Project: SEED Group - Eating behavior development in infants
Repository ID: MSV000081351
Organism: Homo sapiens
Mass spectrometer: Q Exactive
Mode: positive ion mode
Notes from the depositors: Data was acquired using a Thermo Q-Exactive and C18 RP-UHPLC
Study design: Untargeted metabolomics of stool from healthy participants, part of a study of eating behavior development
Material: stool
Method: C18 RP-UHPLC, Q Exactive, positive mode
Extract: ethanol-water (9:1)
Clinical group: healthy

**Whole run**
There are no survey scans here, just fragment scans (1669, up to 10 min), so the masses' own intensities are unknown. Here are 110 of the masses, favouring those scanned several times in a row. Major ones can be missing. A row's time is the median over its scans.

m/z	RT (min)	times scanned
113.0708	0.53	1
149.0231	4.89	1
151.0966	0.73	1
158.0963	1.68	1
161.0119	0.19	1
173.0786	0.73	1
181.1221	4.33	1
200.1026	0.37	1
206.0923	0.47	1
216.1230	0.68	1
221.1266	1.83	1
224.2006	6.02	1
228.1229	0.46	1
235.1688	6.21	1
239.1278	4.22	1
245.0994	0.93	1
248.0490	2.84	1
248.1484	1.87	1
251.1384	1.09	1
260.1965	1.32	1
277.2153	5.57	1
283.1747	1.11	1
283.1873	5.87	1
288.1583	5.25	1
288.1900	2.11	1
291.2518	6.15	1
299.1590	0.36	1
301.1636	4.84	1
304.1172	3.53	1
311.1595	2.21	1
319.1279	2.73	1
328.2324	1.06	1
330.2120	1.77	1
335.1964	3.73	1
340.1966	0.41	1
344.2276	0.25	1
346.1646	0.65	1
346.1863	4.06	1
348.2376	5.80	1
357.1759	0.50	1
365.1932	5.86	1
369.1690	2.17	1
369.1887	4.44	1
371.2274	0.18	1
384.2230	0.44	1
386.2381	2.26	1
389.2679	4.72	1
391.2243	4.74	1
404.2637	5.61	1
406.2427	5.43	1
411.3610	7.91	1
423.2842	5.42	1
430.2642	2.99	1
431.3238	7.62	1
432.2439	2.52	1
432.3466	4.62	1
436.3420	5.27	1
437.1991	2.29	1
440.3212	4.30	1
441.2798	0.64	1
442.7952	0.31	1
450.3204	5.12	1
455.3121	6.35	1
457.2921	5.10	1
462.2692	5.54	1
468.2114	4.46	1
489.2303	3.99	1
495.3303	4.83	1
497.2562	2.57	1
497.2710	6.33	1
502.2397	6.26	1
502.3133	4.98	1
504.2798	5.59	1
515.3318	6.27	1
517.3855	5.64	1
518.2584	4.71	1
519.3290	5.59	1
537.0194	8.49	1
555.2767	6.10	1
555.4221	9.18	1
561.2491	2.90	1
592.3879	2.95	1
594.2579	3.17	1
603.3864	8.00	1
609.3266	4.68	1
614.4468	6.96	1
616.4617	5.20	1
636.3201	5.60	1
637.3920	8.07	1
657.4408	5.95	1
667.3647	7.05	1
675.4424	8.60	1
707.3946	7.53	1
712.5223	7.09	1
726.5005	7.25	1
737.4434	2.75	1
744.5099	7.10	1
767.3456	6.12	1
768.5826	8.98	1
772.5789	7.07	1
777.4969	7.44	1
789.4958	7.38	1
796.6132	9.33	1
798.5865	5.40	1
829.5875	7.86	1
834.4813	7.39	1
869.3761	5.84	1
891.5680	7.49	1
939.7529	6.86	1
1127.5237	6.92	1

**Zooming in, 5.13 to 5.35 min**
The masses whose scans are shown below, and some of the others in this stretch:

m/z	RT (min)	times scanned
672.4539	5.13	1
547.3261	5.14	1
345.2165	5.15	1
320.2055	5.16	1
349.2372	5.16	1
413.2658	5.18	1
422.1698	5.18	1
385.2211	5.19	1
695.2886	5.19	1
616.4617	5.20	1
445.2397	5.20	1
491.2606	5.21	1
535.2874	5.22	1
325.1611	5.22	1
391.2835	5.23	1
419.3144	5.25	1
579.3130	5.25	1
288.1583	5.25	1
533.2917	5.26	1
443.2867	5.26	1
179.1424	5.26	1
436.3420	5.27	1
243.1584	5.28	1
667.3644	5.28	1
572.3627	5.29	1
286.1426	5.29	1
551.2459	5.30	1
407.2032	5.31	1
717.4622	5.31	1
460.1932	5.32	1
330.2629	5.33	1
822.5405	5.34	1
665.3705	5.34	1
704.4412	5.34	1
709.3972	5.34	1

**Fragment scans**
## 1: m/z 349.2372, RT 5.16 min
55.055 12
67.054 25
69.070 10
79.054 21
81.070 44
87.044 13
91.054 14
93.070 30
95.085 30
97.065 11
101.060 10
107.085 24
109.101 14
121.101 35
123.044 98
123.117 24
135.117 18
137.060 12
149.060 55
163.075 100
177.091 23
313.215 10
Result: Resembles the [M+H]+ spectrum of 5-(1,2,4a,5-tetramethyl-7-oxo-3,4,8,8a-tetrahydro-2H-naphthalen-1-yl)-3-methylpentanoic acid (CC1=CC(=O)CC2C1(C)CCC(C)C2(C)CCC(C)CC(=O)O, m/z 321.2424); the precursor differs by +CO. So [M+H]+ of C21H32O4. Treat the relationship as a lead only.
Annotated peaks:
177.091 = C11H13O2+
163.075 = C10H11O2+
149.060 = C9H9O2+
137.060 = C8H9O2+
135.117 = C10H15+
123.117 = C9H15+
123.044 = C7H7O2+
121.101 = C9H13+
109.101 = C8H13+
107.085 = C8H11+
97.065 = C6H9O+
95.085 = C7H11+
93.070 = C7H9+
91.054 = C7H7+
81.070 = C6H9+
79.054 = C6H7+
69.070 = C5H9+
67.054 = C5H7+
55.055 = C4H7+

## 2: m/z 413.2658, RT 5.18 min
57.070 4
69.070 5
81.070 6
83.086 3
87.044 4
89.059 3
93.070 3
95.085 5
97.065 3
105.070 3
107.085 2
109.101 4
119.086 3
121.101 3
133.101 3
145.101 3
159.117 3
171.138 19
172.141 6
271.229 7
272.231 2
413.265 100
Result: Ion formula probably C24H38NaO4+. Likely class: Steroids and steroid derivatives.
Annotated peaks:
413.265 = C24H38NaO4+ (precursor)
171.138 = C10H19O2+
159.117 = C12H15+
145.101 = C11H13+
121.101 = C9H13+
119.086 = C9H11+
109.101 = C8H13+
107.085 = C8H11+
105.070 = C8H9+
97.065 = C6H9O+
95.085 = C7H11+
93.070 = C7H9+
87.044 = C4H7O2+
83.086 = C6H11+
81.070 = C6H9+
69.070 = C5H9+
57.070 = C4H9+
Structure candidates for C24H38O4 [M+Na]+, most likely first:
3a,7k-chenodeoxy-cholic-acid, CC(CCC(=O)O)C1CCC2C3C(=O)CC4CC(O)CCC4(C)C3CCC12C 26%
other 74%

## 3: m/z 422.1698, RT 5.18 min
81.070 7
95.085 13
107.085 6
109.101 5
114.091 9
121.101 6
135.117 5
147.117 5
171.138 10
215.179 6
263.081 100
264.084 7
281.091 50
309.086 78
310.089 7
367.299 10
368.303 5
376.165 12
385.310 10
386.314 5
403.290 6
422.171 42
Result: Likely formula C23H23N3O5 ([M+H]+, ion C23H24N3O5+).
Annotated peaks:
422.171 = C23H24N3O5+ (precursor)
376.165 = C22H22N3O3+
309.086 = C17H13N2O4+
281.091 = C16H13N2O3+
263.081 = C16H11N2O2+
147.117 = C11H15+
135.117 = C10H15+
121.101 = C9H13+
114.091 = C6H12NO+
109.101 = C8H13+
107.085 = C8H11+
95.085 = C7H11+
81.070 = C6H9+

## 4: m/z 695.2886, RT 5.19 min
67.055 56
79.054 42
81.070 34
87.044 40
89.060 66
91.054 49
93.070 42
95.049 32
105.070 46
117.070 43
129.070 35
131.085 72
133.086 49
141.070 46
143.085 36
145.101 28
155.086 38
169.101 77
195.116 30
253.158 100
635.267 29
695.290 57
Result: Ion formula probably C32H48NaO15+. This ion alone may not settle the call.
Annotated peaks:
695.290 = C32H48NaO15+ (precursor)
635.267 = C30H44NaO13+
253.158 = C18H21O+
195.116 = C15H15+
169.101 = C13H13+
155.086 = C12H11+
145.101 = C11H13+
143.085 = C11H11+
141.070 = C11H9+
131.085 = C10H11+
129.070 = C10H9+
117.070 = C9H9+
105.070 = C8H9+
95.049 = C6H7O+
93.070 = C7H9+
91.054 = C7H7+
89.060 = C4H9O2+
87.044 = C4H7O2+
81.070 = C6H9+
79.054 = C6H7+
67.055 = C5H7+

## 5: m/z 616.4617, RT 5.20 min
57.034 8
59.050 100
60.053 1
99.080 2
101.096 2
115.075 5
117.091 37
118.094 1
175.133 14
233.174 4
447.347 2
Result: Likely PPG (10), CC(O)COC(C)COC(C)COC(C)COC(C)COC(C)COC(C)COC(C)COC(C)COC(C)CO (C30H62O11, [M+NH4]+). Likely class: Organooxygen compounds.
Annotated peaks:
233.174 = C12H25O4+
175.133 = C9H19O3+
117.091 = C6H13O2+
115.075 = C6H11O2+
59.050 = C3H7O+
57.034 = C3H5O+
Structure candidates for C30H62O11 [M+NH4]+, most likely first:
PPG (10), CC(O)COC(C)COC(C)COC(C)COC(C)COC(C)COC(C)COC(C)COC(C)COC(C)CO 81%
CC(O)COC(C)COC(C)COC(C)COC(C)COCC(C)OCC(C)OCC(C)OCC(C)OCC(C)O 6%
other 13%

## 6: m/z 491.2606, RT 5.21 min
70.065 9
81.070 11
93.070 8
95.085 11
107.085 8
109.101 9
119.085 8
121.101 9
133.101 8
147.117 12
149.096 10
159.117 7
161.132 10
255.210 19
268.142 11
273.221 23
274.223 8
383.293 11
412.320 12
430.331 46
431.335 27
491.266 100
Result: By mass alone: 161.132 C12H17+, 159.117 C12H15+, 149.096 C10H13O+, 147.117 C11H15+, 121.101 C9H13+, 119.085 C9H11+, 109.101 C8H13+, 107.085 C8H11+, 95.085 C7H11+, 93.070 C7H9+, 81.070 C6H9+, 70.065 C4H8N+.

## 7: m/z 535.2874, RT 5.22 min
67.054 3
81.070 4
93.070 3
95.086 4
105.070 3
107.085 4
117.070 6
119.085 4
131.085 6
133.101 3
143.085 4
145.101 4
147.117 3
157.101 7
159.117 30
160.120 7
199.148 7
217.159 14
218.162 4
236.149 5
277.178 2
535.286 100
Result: By mass alone: 159.117 C12H15+, 157.101 C12H13+, 147.117 C11H15+, 145.101 C11H13+, 143.085 C11H11+, 131.085 C10H11+, 119.085 C9H11+, 117.070 C9H9+, 107.085 C8H11+, 105.070 C8H9+, 95.086 C7H11+, 93.070 C7H9+, 81.070 C6H9+, 67.054 C5H7+.

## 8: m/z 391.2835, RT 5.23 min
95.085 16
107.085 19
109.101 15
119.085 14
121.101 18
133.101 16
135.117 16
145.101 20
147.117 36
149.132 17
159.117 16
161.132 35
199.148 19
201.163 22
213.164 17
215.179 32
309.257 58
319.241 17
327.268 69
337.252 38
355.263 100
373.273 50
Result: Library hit: 12-Ketolithocholic acid; C24H38O4; [M+H]+; CC(CCC(=O)O)C1CCC2C3CCC4CC(O)CCC4(C)C3CC(=O)C12C. Regioisomers cannot be ruled out by MS2. Belongs to Steroids and steroid derivatives.
Annotated peaks:
373.273 = C24H37O3+
355.263 = C24H35O2+
337.252 = C24H33O+
327.268 = C23H35O+
319.241 = C24H31+
309.257 = C23H33+
215.179 = C16H23+
213.164 = C16H21+
201.163 = C15H21+
199.148 = C15H19+
161.132 = C12H17+
159.117 = C12H15+
149.132 = C11H17+
147.117 = C11H15+
145.101 = C11H13+
135.117 = C10H15+
121.101 = C9H13+
119.085 = C9H11+
109.101 = C8H13+
107.085 = C8H11+
95.085 = C7H11+

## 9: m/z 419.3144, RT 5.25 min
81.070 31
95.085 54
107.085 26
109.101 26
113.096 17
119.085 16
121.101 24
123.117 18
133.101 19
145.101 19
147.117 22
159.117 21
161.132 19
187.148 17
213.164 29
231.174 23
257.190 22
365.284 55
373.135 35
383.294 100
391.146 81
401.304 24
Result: Ion formula C26H43O4+; adduct and structure open. Likely class: Steroids and steroid derivatives.
Annotated peaks:
401.304 = C26H41O3+
383.294 = C26H39O2+
365.284 = C26H37O+
257.190 = C18H25O+
231.174 = C16H23O+
213.164 = C16H21+
187.148 = C14H19+
161.132 = C12H17+
159.117 = C12H15+
147.117 = C11H15+
145.101 = C11H13+
123.117 = C9H15+
121.101 = C9H13+
119.085 = C9H11+
113.096 = C7H13O+
109.101 = C8H13+
107.085 = C8H11+
95.085 = C7H11+
81.070 = C6H9+

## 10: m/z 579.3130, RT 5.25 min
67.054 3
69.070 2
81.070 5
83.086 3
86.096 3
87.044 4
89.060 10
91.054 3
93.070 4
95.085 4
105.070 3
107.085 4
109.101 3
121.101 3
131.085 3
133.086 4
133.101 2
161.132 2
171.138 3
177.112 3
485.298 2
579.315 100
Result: By mass alone: 161.132 C12H17+, 131.085 C10H11+, 121.101 C9H13+, 109.101 C8H13+, 107.085 C8H11+, 105.070 C8H9+, 95.085 C7H11+, 93.070 C7H9+, 91.054 C7H7+, 89.060 C4H9O2+, 87.044 C4H7O2+, 86.096 C5H12N+, 83.086 C6H11+, 81.070 C6H9+, 69.070 C5H9+, 67.054 C5H7+. Candidate ion formulas, none certain: C26H47N2O12+ 0.11.

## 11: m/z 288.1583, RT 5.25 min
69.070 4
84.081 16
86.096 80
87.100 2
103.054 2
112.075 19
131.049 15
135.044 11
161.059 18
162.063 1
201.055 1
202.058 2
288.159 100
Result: [M+H]+ of C17H21NO3; a weak lead is Piperanine, O=C(C=CCCc1ccc2c(c1)OCO2)N1CCCCC1 or something close to it. Likely class: Benzodioxoles.
Annotated peaks:
288.159 = C17H22NO3+ (precursor)
161.059 = C10H9O2+
135.044 = C8H7O2+
131.049 = C9H7O+
112.075 = C6H10NO+
86.096 = C5H12N+
84.081 = C5H10N+
69.070 = C5H9+

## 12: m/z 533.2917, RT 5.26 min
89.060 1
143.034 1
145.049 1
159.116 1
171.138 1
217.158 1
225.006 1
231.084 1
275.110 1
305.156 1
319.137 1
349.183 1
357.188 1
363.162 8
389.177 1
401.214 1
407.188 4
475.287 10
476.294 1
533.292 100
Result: Likely formula C24H46O11 ([M+Na]+, ion C24H46NaO11+).
Annotated peaks:
533.292 = C24H46NaO11+ (precursor)
407.188 = C16H32NaO10+
401.214 = C18H34NaO8+
389.177 = C16H30NaO9+
363.162 = C14H28NaO9+
357.188 = C16H30NaO7+
349.183 = C14H30NaO8+
319.137 = C12H24NaO8+
305.156 = C12H26NaO7+
275.110 = C10H20NaO7+
231.084 = C8H16NaO6+
217.158 = C15H21O+
171.138 = C10H19O2+
159.116 = C12H15+
145.049 = C6H9O4+
143.034 = C6H7O4+
89.060 = C4H9O2+
Structure candidates for C24H46O11 [M+Na]+, most likely first:
CCCCCCCC(=O)OCCOCCOCCOCCOCCOCCOCCOCC(=O)O 42%
CCCCC(CC)C(=O)OCCOCCOCCOCCOCCOCCOCCOCC(=O)O 28%
other 30%

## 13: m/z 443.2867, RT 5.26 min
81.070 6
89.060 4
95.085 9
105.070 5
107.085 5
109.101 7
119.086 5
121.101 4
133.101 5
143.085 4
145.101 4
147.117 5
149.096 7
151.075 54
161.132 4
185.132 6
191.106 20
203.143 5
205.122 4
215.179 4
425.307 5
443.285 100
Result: Likely formula C24H40N2O4 ([M+Na]+, ion C24H40N2NaO4+). This ion alone may not settle the call.
Annotated peaks:
443.285 = C24H40N2NaO4+ (precursor)
215.179 = C16H23+
205.122 = C13H17O2+
203.143 = C14H19O+
191.106 = C12H15O2+
185.132 = C14H17+
161.132 = C12H17+
151.075 = C9H11O2+
149.096 = C10H13O+
147.117 = C11H15+
145.101 = C11H13+
143.085 = C11H11+
121.101 = C9H13+
119.086 = C9H11+
109.101 = C8H13+
107.085 = C8H11+
105.070 = C8H9+
95.085 = C7H11+
81.070 = C6H9+

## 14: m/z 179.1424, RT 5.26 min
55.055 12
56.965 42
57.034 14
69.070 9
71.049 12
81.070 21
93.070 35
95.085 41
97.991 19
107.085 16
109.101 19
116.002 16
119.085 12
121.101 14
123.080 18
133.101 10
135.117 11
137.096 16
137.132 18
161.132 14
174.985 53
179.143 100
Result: Ion formula C12H19O+; adduct and structure open.
Annotated peaks:
179.143 = C12H19O+ (precursor)
161.132 = C12H17+
137.132 = C10H17+
137.096 = C9H13O+
135.117 = C10H15+
123.080 = C8H11O+
121.101 = C9H13+
119.085 = C9H11+
109.101 = C8H13+
107.085 = C8H11+
95.085 = C7H11+
93.070 = C7H9+
81.070 = C6H9+
71.049 = C4H7O+
69.070 = C5H9+
57.034 = C3H5O+
55.055 = C4H7+

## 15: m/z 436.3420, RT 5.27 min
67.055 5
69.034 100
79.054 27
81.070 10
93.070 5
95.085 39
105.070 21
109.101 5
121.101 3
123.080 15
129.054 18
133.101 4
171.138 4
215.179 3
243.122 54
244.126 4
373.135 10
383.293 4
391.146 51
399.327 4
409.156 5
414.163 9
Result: Ion formula probably C26H46NO4+.
Annotated peaks:
129.054 = C6H9O3+
123.080 = C8H11O+
109.101 = C8H13+
105.070 = C8H9+
95.085 = C7H11+
93.070 = C7H9+
81.070 = C6H9+
79.054 = C6H7+
69.034 = C4H5O+
67.055 = C5H7+
Structure candidates, most likely first:
Maxacalcitol, C=C1C(=CC=C2CCCC3(C)C2CCC3C(C)OCCC(C)(C)O)CC(O)CC1O as [M+NH4]+ 26%
C=C(C)C(=O)NC(=O)C(CCCO)CCCCCCC(C=O)CCC=CCCCCC as [M+H]+ 4%
other 70%

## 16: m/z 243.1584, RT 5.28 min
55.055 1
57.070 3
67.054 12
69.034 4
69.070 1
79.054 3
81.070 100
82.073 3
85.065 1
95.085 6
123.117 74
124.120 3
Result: Likely formula C13H22O4 ([M+H]+, ion C13H23O4+).
Annotated peaks:
123.117 = C9H15+
95.085 = C7H11+
81.070 = C6H9+
67.054 = C5H7+

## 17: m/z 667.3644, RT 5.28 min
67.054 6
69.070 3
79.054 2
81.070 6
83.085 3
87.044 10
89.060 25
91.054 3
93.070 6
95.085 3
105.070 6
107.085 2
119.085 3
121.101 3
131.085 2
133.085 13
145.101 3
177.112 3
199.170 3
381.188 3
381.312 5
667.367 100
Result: By mass alone: 145.101 C11H13+, 131.085 C10H11+, 121.101 C9H13+, 119.085 C9H11+, 107.085 C8H11+, 105.070 C8H9+, 95.085 C7H11+, 93.070 C7H9+, 91.054 C7H7+, 89.060 C4H9O2+, 87.044 C4H7O2+, 83.085 C6H11+, 81.070 C6H9+, 79.054 C6H7+, 69.070 C5H9+, 67.054 C5H7+. Candidate ion formulas, none certain: C33H56NaO12+ 0.17; C35H55O12+ 0.09.

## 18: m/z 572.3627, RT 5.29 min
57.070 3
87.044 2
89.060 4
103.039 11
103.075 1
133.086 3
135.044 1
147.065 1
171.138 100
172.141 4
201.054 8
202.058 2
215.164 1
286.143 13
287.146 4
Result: Tentatively CCCCCCCC(=O)OCCOCCOCCOCCOCCOCCOCCOCCOCC(=O)O (C26H50O12, [M+NH4]+). Likely class: Carboxylic acids and derivatives.
Annotated peaks:
286.143 = C17H20NO3+
201.054 = C12H9O3+
171.138 = C10H19O2+
103.039 = C4H7O3+
89.060 = C4H9O2+
Structure candidates for C26H50O12 [M+NH4]+, most likely first:
CCCCCCCC(=O)OCCOCCOCCOCCOCCOCCOCCOCCOCC(=O)O 52%
other 48%

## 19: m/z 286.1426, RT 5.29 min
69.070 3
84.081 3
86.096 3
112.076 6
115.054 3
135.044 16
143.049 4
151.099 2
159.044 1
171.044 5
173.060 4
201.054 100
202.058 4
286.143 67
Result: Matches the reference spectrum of Piperine. Formula C17H19NO3, ion [M+H]+, structure O=C(C=CC=Cc1ccc2c(c1)OCO2)N1CCCCC1. No standard was run, so an isomer is possible. Belongs to Alkaloids and derivatives.
Annotated peaks:
286.143 = C17H20NO3+ (precursor)
201.054 = C12H9O3+ (piece *C(=O)C=CC=Cc1ccc2c(c1)OCO2)
173.060 = C11H9O2+ (piece *C=CC=Cc1ccc2c(c1)OCO2)
171.044 = C11H7O2+
159.044 = C10H7O2+
143.049 = C10H7O+
135.044 = C8H7O2+
115.054 = C9H7+
112.076 = C6H10NO+ (piece *C(=O)N1CCCCC1)
86.096 = C5H12N+ (piece *N1CCCCC1)
84.081 = C5H10N+ tetrahydropyridinium (piperidine type)

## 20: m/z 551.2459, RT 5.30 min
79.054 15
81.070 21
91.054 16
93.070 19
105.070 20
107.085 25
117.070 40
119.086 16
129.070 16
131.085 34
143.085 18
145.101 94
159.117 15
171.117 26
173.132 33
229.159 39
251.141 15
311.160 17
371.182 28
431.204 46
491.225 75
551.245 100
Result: Likely formula C26H40O11 ([M+Na]+, ion C26H40NaO11+).
Annotated peaks:
551.245 = C26H40NaO11+ (precursor)
491.225 = C24H36NaO9+
371.182 = C20H28NaO5+
311.160 = C18H24NaO3+
251.141 = C16H20NaO+
229.159 = C16H21O+
173.132 = C13H17+
171.117 = C13H15+
159.117 = C12H15+
145.101 = C11H13+
143.085 = C11H11+
131.085 = C10H11+
129.070 = C10H9+
119.086 = C9H11+
117.070 = C9H9+
107.085 = C8H11+
105.070 = C8H9+
93.070 = C7H9+
91.054 = C7H7+
81.070 = C6H9+
79.054 = C6H7+

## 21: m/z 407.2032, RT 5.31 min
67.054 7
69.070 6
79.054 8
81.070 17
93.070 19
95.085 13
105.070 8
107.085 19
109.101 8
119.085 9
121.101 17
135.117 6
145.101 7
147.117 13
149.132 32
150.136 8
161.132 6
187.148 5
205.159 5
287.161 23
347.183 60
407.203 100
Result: Likely formula C20H32O7 ([M+Na]+, ion C20H32NaO7+).
Annotated peaks:
407.203 = C20H32NaO7+ (precursor)
347.183 = C18H28NaO5+
287.161 = C16H24NaO3+
205.159 = C14H21O+
187.148 = C14H19+
161.132 = C12H17+
149.132 = C11H17+
147.117 = C11H15+
145.101 = C11H13+
135.117 = C10H15+
121.101 = C9H13+
119.085 = C9H11+
109.101 = C8H13+
107.085 = C8H11+
105.070 = C8H9+
95.085 = C7H11+
93.070 = C7H9+
81.070 = C6H9+
79.054 = C6H7+
69.070 = C5H9+
67.054 = C5H7+

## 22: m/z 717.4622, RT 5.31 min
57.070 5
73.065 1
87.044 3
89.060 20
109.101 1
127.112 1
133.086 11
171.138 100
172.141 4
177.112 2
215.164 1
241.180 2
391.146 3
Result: Likely CCCCCCCC(=O)OCCOCCOCCOCCOCCOCCOCCOCCOCCOCCOCCOCCOCCO (C34H68O15, [M+H]+). Likely class: Fatty Acyls.
Annotated peaks:
171.138 = C10H19O2+ (piece *CCOC(=O)CCCCCCC)
89.060 = C4H9O2+ (piece *CCOCCO)
57.070 = C4H9+ (piece *CCCC)
Structure candidates for C34H68O15 [M+H]+, most likely first:
CCCCCCCC(=O)OCCOCCOCCOCCOCCOCCOCCOCCOCCOCCOCCOCCOCCO 74%
other 26%

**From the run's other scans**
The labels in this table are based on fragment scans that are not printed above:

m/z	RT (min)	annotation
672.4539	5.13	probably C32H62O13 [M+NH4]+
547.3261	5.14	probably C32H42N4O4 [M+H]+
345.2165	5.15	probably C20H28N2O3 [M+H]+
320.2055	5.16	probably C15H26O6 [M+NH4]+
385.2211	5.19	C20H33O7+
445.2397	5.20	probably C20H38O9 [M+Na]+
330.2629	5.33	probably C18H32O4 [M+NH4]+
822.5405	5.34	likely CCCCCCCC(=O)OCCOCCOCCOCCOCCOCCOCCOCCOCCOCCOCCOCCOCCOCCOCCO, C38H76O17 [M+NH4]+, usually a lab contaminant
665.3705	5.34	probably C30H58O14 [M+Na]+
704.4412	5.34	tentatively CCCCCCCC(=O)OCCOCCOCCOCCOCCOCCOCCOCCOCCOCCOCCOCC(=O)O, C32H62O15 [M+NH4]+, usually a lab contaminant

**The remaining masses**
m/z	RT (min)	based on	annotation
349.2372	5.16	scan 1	probably C21H32O4 [M+H]+
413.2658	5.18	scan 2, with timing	probably [M+Na]+ of the molecule that gives 391.2835 (putatively 12-Ketolithocholic acid)
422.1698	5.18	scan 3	probably C23H23N3O5 [M+H]+
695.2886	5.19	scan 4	tentatively C32H48NaO15+
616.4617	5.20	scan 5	likely PPG (10), C30H62O11 [M+NH4]+, usually a lab contaminant
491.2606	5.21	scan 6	no label
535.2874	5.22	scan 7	no label
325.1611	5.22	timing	probably [M+Na]+ of the molecule that gives 320.2055 (C15H26O6)
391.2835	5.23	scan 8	putatively 12-Ketolithocholic acid, C24H38O4 [M+H]+
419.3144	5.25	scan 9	C26H43O4+
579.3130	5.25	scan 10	no label
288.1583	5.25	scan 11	tentatively Piperanine or an isomer, C17H21NO3 [M+H]+
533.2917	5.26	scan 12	probably C24H46O11 [M+Na]+
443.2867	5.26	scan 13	probably C24H40N2O4 [M+Na]+
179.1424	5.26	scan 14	C12H19O+
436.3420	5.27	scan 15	tentatively C26H46NO4+
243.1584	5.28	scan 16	probably C13H22O4 [M+H]+
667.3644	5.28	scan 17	no label
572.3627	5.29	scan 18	tentatively CCCCCCCC(=O)OCCOCCOCCOCCOCCOCCOCCOCCOCC(=O)O, C26H50O12 [M+NH4]+, usually a lab contaminant
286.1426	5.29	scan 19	putatively Piperine, C17H19NO3 [M+H]+
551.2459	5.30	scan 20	probably C26H40O11 [M+Na]+
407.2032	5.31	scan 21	probably C20H32O7 [M+Na]+
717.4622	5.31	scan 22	likely CCCCCCCC(=O)OCCOCCOCCOCCOCCOCCOCCOCCOCCOCCOCCOCCOCCO, C34H68O15 [M+H]+, usually a lab contaminant
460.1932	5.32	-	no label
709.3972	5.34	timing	probably [M+Na]+ of the molecule that gives 704.4412 (C32H62O15), usually a lab contaminant

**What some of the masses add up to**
- At 5.16 min, 2 masses probably come from one molecule, C15H26O6: 320.2055 [M+NH4]+ and 325.1611 [M+Na]+.
- At 5.23 min, 2 masses probably come from one molecule, putatively 12-Ketolithocholic acid (C24H38O4): 391.2835 [M+H]+ and 413.2658 [M+Na]+.
- At 5.34 min, 2 masses probably come from one molecule, tentatively CCCCCCCC(=O)OCCOCCOCCOCCOCCOCCOCCOCCOCCOCCOCCOCC(=O)O (C32H62O15), usually a lab contaminant: 704.4412 [M+NH4]+ and 709.3972 [M+Na]+.